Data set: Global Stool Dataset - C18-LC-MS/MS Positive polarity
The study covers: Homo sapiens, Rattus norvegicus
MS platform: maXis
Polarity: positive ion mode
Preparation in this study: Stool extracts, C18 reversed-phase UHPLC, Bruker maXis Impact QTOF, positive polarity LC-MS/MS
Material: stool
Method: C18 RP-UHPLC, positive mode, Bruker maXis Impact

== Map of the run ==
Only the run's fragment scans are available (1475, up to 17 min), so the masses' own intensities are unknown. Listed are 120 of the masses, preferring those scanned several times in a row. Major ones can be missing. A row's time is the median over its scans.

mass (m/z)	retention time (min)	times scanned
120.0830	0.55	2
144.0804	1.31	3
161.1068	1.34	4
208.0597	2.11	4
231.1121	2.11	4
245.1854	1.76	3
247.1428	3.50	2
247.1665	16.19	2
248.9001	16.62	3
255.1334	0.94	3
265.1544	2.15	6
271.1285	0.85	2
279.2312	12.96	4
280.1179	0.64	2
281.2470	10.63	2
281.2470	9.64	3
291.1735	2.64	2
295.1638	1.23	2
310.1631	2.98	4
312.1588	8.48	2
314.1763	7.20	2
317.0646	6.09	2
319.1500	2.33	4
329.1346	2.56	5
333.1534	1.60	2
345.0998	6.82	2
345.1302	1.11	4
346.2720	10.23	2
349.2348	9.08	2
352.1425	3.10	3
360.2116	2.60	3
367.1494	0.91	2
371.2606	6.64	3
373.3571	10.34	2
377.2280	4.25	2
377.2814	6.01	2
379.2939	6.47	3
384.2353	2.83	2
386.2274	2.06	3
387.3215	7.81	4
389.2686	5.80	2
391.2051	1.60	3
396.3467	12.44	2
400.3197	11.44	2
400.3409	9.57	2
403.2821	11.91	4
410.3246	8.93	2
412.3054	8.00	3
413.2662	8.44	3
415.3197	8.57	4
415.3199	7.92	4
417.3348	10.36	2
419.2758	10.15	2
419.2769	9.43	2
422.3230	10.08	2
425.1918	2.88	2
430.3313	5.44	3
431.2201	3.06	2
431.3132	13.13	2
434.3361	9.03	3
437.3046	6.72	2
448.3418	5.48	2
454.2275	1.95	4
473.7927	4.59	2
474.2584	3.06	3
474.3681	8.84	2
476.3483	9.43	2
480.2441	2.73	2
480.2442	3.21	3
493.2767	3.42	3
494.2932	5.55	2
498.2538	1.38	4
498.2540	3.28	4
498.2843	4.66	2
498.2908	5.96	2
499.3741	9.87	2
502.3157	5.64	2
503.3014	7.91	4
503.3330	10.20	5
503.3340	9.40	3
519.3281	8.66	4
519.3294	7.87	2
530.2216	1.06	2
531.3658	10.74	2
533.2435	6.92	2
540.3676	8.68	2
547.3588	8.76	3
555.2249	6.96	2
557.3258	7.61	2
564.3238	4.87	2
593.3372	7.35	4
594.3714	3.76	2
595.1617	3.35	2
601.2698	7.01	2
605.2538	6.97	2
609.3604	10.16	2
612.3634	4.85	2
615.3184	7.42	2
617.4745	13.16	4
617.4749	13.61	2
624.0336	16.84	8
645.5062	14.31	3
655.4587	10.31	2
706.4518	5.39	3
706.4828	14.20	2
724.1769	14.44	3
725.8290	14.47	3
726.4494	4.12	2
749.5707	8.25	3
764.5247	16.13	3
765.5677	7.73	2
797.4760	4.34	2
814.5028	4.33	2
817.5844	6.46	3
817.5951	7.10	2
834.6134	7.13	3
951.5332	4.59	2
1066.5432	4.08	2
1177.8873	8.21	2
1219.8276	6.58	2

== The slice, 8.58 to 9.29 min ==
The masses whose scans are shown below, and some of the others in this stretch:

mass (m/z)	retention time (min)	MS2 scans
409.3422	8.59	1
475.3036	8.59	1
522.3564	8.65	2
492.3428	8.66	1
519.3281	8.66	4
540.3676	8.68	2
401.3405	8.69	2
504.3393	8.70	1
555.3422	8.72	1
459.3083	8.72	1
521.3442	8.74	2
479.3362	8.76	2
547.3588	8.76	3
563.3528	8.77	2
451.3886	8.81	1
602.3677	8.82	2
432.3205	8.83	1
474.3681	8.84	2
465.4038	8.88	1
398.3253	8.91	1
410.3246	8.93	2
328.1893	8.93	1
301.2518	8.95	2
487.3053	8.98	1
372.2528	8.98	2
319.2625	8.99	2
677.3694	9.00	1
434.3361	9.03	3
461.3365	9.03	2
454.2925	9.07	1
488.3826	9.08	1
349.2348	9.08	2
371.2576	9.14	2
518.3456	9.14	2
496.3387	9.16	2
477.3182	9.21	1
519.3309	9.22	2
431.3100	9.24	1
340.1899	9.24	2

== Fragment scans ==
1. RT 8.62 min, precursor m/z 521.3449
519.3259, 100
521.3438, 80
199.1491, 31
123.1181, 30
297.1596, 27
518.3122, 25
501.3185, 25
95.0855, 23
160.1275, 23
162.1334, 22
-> Small ions: 123.1181 C9H15+.

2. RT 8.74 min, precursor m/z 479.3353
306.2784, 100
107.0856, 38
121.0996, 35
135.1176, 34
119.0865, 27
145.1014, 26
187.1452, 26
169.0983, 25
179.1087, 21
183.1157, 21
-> Small ions: 145.1014 C11H13+, 135.1176 C10H15+.

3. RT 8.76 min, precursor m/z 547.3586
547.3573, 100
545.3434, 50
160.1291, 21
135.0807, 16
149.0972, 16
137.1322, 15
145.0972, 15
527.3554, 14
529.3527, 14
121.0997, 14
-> Neutral losses: HF to 527.3554.

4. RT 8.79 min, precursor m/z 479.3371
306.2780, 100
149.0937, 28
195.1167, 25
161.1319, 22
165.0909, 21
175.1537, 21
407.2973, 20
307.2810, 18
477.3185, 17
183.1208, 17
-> No confident match or formula.

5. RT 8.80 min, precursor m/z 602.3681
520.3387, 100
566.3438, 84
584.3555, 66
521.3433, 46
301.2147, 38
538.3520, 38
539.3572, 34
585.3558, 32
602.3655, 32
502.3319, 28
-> Ion formula probably C34H52NO8+.
Peak assignments:
  301.2147 C20H29O2+
  520.3387 C33H46NO4+
  538.3520 C33H48NO5+ loss of CH2O2 + H2O
  566.3438 C34H48NO6+ loss of 2 H2O
  584.3555 C34H50NO7+ loss of H2O
  602.3655 precursor

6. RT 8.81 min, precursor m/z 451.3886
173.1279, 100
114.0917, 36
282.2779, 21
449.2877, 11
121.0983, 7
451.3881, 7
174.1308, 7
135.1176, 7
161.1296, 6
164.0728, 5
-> Ranked ion formulas (unconfirmed): C27H51N2O3+, score 0.53. If right, neutral C27H50N2O3, [M+H]+. If C27H51N2O3+: fragments: 282.2779 C18H36NO+, 173.1279 C8H17N2O2+, 161.1296 C7H17N2O2+, 135.1176 C10H15+, 121.0983 C4H13N2O2+, 114.0917 C6H12NO+.

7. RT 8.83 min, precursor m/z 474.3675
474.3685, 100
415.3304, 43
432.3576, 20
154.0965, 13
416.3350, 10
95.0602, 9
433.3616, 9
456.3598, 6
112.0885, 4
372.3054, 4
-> Ion formula probably C28H48N3O3+.
Peak assignments:
  95.0602 C5H7N2+
  154.0965 C7H12N3O+
  415.3304 C26H43N2O2+ loss of C2H5NO
  432.3576 C26H46N3O2+ loss of C2H2O
  456.3598 C28H46N3O2+ loss of H2O
  474.3685 precursor

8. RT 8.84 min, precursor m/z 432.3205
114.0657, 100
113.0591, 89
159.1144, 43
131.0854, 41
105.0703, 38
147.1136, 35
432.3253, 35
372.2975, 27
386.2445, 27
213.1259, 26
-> Ranked ion formulas (unconfirmed): C25H42N3O3+, score 0.09. Neutral losses: C2H4O2 to 372.2975.

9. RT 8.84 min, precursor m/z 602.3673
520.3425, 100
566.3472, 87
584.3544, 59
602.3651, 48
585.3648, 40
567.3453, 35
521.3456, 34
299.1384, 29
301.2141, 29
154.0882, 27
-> Ranked ion formulas (unconfirmed): C29H52N3O10+, score 0.13. Neutral losses: H2O to 584.3544, 2 H2O to 566.3472.

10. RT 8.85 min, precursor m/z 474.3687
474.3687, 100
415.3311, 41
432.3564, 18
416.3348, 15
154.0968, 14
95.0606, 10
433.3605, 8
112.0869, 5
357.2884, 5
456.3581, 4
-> Ion formula probably C28H48N3O3+.
Peak assignments:
  95.0606 C5H7N2+
  112.0869 C5H10N3+
  154.0968 C7H12N3O+
  357.2884 C23H37N2O+
  415.3311 C26H43N2O2+ loss of C2H5NO
  432.3564 C26H46N3O2+ loss of C2H2O
  456.3581 C28H46N3O2+ loss of H2O
  474.3687 precursor

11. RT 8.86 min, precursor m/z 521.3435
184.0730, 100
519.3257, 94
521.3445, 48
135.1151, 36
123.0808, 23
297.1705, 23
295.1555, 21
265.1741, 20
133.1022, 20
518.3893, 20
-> No confident match or formula.

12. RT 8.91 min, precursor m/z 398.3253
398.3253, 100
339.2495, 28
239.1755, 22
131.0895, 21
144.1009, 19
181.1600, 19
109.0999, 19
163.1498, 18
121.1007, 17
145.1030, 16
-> Ion formula probably C23H44NO4+. A better scan would help confirm this.

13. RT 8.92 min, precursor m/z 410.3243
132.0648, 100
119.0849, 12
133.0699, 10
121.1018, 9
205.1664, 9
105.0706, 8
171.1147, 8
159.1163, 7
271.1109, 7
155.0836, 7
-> Ion formula probably C24H44NO4+. A better scan would help confirm this.
Possible structures for C24H43NO4 [M+H]+ (probability):
  2-[[(Z)-nonadec-10-enoyl]amino]-5-oxopentanoic acid, CCCCCCCCC=CCCCCCCCCC(=O)NC(CCC=O)C(=O)O 19%
  none of these 81%
Peak assignments:
  105.0706 C8H9+
  119.0849 C9H11+
  121.1018 C9H13+
  132.0648 C5H10NO3+
  155.0836 C12H11+
  159.1163 C12H15+
  171.1147 C13H15+

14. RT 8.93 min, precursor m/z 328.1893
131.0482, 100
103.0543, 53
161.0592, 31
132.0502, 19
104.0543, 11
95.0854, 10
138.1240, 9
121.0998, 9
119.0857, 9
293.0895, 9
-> Ion formula probably C20H26NO3+.
Peak assignments:
  95.0854 C7H11+
  103.0543 C8H7+
  119.0857 C9H11+
  121.0998 C9H13+
  131.0482 C9H7O+
  161.0592 C10H9O2+

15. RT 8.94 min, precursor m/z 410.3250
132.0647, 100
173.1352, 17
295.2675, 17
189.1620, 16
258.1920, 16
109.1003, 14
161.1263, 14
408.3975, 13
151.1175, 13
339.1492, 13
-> Ion formula probably C24H44NO4+. Some main peaks are unassigned, so the spectrum may be mixed.

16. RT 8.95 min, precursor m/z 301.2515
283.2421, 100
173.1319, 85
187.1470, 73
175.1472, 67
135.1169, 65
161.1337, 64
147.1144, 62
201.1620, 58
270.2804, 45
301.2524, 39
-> Ion formula probably C21H33O+.
Possible structures for C21H32O [M+H]+ (probability):
  5alpha-Pregn-2-en-20-one, CC(=O)C1CCC2C3CCC4CC=CCC4(C)C3CCC12C 16%
  CC1CCC2(C)C(=CCC3C2CCC2(C)C(C)C(=O)CC32)C1 9%
  C=CC1(C)CC=C2C(CCC3C(C)(C(C)=O)CCCC23C)C1 6%
  none of these 69%
Peak assignments:
  135.1169 C10H15+
  161.1337 C12H17+
  173.1319 C13H17+
  175.1472 C13H19+
  187.1470 C14H19+
  201.1620 C15H21+
  283.2421 C21H31+ loss of H2O
  301.2524 precursor

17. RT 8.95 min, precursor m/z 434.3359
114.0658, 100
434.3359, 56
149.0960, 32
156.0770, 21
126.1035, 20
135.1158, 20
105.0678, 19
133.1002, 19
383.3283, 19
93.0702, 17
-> Ranked ion formulas (unconfirmed): C25H44N3O3+, score 0.09.

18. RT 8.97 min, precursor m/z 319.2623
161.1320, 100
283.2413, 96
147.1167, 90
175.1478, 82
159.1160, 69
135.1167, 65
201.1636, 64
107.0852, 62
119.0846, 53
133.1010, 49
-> Tentatively 3alpha-hydroxy-5alpha-pregnan-20-one, CC(=O)C1CCC2C3CCC4CC(O)CCC4(C)C3CCC12C or a related isomer (C21H34O2, [M+H]+).
Possible structures for C21H34O2 [M+H]+ (probability):
  3alpha-hydroxy-5alpha-pregnan-20-one, CC(=O)C1CCC2C3CCC4CC(O)CCC4(C)C3CCC12C 32%
  CC(=O)C1CCC2C3CCC4CC(C)(O)CCC4C3CCC12C 6%
  CC(=O)C1CCC2C3CCC4(C)CC(O)CCC4C3CCC12C 4%
  CC=C1CCC2C3CCC4CC(O)CCC4(C)C3C(O)CC12C 3%
  none of these 55%
Peak assignments:
  107.0852 C8H11+
  119.0846 C9H11+
  133.1010 C10H13+
  135.1167 C10H15+
  147.1167 C11H15+
  159.1160 C12H15+
  161.1320 C12H17+
  175.1478 C13H19+
  201.1636 C15H21+
  283.2413 C21H31+ loss of 2 H2O

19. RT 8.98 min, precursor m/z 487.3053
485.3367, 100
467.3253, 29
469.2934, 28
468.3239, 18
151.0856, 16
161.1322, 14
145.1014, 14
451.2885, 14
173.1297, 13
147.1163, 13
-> Ion formula probably C29H43O6+. Some main peaks are unassigned, so the spectrum may be mixed.

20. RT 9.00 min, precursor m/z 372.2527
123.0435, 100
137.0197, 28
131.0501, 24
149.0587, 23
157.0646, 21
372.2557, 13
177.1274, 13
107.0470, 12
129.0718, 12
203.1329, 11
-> Composition C23H34NO3+; not identified further.
Peak assignments:
  123.0435 C7H7O2+
  131.0501 C9H7O+
  149.0587 C9H9O2+
  157.0646 C11H9O+
  177.1274 C12H17O+
  372.2557 precursor

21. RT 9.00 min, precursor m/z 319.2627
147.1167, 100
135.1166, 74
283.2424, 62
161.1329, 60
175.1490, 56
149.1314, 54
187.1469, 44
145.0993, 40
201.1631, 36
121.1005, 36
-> Tentatively 3alpha-hydroxy-5alpha-pregnan-20-one, CC(=O)C1CCC2C3CCC4CC(O)CCC4(C)C3CCC12C or a related isomer (C21H34O2, [M+H]+). Class: Steroids and steroid derivatives.
Possible structures for C21H34O2 [M+H]+ (probability):
  3alpha-hydroxy-5alpha-pregnan-20-one, CC(=O)C1CCC2C3CCC4CC(O)CCC4(C)C3CCC12C 32%
  CC(=O)C1CCC2C3CCC4CC(C)(O)CCC4C3CCC12C 6%
  CC(=O)C1CCC2C3CCC4(C)CC(O)CCC4C3CCC12C 4%
  CC=C1CCC2C3CCC4CC(O)CCC4(C)C3C(O)CC12C 3%
  none of these 55%
Peak assignments:
  121.1005 C9H13+
  135.1166 C10H15+
  145.0993 C11H13+
  147.1167 C11H15+
  149.1314 C11H17+
  161.1329 C12H17+
  175.1490 C13H19+
  187.1469 C14H19+
  201.1631 C15H21+
  283.2424 C21H31+ loss of 2 H2O

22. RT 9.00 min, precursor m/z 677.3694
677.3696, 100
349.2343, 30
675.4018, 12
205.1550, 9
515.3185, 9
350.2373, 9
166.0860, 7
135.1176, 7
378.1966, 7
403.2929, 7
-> Neutral losses: C6H10O5 to 515.3185. Small ions: 135.1176 C10H15+.

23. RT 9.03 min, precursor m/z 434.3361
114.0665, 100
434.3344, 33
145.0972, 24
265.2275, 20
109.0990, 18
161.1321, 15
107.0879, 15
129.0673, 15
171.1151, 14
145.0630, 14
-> Ranked ion formulas (unconfirmed): C25H44N3O3+, score 0.24.

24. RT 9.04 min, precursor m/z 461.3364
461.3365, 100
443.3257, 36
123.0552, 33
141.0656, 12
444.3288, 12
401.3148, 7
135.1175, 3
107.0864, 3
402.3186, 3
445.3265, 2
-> Composition C27H45N2O4+; not identified further.
Peak assignments:
  107.0864 C8H11+
  123.0552 C6H7N2O+
  135.1175 C10H15+
  141.0656 C6H9N2O2+
  401.3148 C25H41N2O2+ loss of C2H4O2
  443.3257 C27H43N2O3+ loss of H2O
  461.3365 precursor

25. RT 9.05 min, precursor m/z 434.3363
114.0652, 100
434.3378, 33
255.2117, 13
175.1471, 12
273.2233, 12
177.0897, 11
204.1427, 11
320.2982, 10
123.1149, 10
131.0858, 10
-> Ranked ion formulas (unconfirmed): C25H44N3O3+, score 0.22. Small ions: 131.0858 C10H11+.

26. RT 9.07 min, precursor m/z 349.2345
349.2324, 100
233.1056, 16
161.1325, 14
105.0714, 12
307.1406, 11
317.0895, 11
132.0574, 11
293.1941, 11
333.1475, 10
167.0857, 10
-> Ion formula probably C21H33O4+. A better scan would help confirm this.

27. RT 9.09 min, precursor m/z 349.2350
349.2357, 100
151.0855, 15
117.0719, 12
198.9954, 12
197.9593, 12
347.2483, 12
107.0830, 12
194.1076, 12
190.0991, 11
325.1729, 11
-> Ion formula probably C21H33O4+. A better scan would help confirm this.

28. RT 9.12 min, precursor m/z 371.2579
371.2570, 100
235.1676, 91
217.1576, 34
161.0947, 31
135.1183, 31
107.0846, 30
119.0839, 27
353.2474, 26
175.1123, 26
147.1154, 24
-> [M+H]+ of C24H34O3, probably 3-oxochola-4,6-dien-24-oate, CC(CCC(=O)O)C1CCC2C3C=CC4=CC(=O)CCC4(C)C3CCC12C. Class: Steroids and steroid derivatives.
Possible structures for C24H34O3 [M+H]+ (probability):
  3-oxochola-4,6-dien-24-oate, CC(CCC(=O)O)C1CCC2C3C=CC4=CC(=O)CCC4(C)C3CCC12C 82%
  C=CCC1CC2=CC(=O)CCC2(C)C2CCC3(C)C(CC(=O)O)CCC3C12 3%
  none of these 15%
Peak assignments:
  107.0846 C8H11+
  119.0839 C9H11+
  135.1183 C10H15+
  147.1154 C11H15+
  161.0947 C11H13O+
  175.1123 C12H15O+
  217.1576 C15H21O+
  235.1676 C15H23O2+
  353.2474 C24H33O2+ loss of H2O
  371.2570 precursor

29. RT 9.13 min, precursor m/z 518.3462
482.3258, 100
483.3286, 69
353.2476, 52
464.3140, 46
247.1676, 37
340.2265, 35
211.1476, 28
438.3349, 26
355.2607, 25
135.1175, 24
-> Ion formula probably C30H48NO6+.
Peak assignments:
  135.1175 C10H15+
  211.1476 C16H19+
  247.1676 C16H23O2+
  340.2265 C22H30NO2+
  353.2476 C24H33O2+
  355.2607 C24H35O2+
  438.3349 C29H44NO2+ loss of CH4O4
  464.3140 C30H42NO3+ loss of 3 H2O
  482.3258 C30H44NO4+ loss of 2 H2O

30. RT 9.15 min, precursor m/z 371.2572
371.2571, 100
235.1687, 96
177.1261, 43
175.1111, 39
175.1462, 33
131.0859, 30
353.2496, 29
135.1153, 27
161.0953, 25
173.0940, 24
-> [M+H]+ of C24H34O3; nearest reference O=C(O)CCC(C)C1CCC2C3=CC=C4CC(=O)CCC4(C)C3CCC21C, or a close isomer.
Peak assignments:
  131.0859 C10H11+
  135.1153 C10H15+
  161.0953 C11H13O+
  173.0940 C12H13O+
  175.1111 C12H15O+
  175.1462 C13H19+
  177.1261 C12H17O+
  235.1687 C15H23O2+
  353.2496 C24H33O2+ loss of H2O
  371.2571 precursor

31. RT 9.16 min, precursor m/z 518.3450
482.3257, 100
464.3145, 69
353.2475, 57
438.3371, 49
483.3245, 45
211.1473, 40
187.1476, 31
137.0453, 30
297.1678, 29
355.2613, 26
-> Neutral losses: 2 H2O to 482.3257, 3 H2O to 464.3145.

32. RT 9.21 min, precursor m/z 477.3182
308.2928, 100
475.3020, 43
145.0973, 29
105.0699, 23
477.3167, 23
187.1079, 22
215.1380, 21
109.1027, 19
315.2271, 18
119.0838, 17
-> Small ions: 109.1027 C8H13+.

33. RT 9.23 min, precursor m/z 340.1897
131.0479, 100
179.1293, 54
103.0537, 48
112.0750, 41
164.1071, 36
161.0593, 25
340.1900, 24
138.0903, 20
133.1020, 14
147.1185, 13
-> Ion formula probably C21H26NO3+. A better scan would help confirm this.
Peak assignments:
  103.0537 C8H7+
  112.0750 C6H10NO+
  131.0479 C9H7O+
  133.1020 C10H13+
  138.0903 C8H12NO+
  147.1185 C11H15+
  161.0593 C10H9O2+
  164.1071 C10H14NO+
  340.1900 precursor

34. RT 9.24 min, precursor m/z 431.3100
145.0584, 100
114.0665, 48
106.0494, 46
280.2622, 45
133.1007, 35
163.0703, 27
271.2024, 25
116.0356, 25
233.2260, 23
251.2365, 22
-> Composition C22H43N2O6+; not identified further. Class: Carboxylic acids and derivatives. A better scan would help confirm this.
Peak assignments:
  106.0494 C3H8NO3+
  116.0356 C4H6NO3+
  133.1007 C10H13+
  163.0703 C5H11N2O4+
  233.2260 C17H29+
  251.2365 C17H31O+
  280.2622 C18H34NO+

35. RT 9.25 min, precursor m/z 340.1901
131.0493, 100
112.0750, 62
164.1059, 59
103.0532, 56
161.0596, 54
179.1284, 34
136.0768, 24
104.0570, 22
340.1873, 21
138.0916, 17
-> Ion formula probably C21H26NO3+.
Peak assignments:
  103.0532 C8H7+
  112.0750 C6H10NO+
  131.0493 C9H7O+
  136.0768 C8H10NO+
  138.0916 C8H12NO+
  161.0596 C10H9O2+
  164.1059 C10H14NO+
  340.1873 precursor

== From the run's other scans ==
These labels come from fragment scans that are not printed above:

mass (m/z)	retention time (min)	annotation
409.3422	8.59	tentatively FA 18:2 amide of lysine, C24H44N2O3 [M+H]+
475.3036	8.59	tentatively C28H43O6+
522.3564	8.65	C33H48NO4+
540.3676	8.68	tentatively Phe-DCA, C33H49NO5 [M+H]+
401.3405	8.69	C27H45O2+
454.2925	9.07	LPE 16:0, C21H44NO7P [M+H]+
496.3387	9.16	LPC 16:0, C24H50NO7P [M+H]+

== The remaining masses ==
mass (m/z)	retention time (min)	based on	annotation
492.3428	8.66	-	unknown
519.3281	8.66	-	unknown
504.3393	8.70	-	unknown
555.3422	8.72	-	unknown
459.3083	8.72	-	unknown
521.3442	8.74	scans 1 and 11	unknown
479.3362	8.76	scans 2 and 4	unknown
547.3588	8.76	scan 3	unknown
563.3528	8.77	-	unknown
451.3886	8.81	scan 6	unknown
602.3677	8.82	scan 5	tentatively C34H52NO8+
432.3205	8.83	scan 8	unknown
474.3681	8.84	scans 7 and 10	tentatively C28H48N3O3+
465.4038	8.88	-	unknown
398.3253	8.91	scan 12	tentatively C23H44NO4+
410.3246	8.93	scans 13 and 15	tentatively C24H44NO4+
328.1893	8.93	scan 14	tentatively C20H26NO3+
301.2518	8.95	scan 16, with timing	probably [M+H-H2O]+ of the molecule that gives 319.2625 (tentatively 3alpha-hydroxy-5alpha-pregnan-20-one or an isomer)
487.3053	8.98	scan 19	tentatively C29H43O6+ (the spectrum may be mixed)
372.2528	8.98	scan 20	C23H34NO3+
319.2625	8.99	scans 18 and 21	tentatively 3alpha-hydroxy-5alpha-pregnan-20-one or an isomer, C21H34O2 [M+H]+
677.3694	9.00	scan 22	unknown
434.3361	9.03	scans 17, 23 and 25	unknown
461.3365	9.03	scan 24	C27H45N2O4+
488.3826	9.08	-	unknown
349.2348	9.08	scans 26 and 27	tentatively C21H33O4+
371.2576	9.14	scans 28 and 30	likely 3-oxochola-4,6-dien-24-oate, C24H34O3 [M+H]+
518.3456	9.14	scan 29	tentatively C30H48NO6+
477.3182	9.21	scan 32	unknown
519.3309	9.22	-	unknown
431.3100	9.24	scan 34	probably C22H43N2O6+
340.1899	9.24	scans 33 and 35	tentatively C21H26NO3+

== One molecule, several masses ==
- At 8.99 min, 2 masses probably come from one molecule, tentatively 3alpha-hydroxy-5alpha-pregnan-20-one or an isomer (C21H34O2): 319.2625 [M+H]+ and 301.2518 [M+H-H2O]+.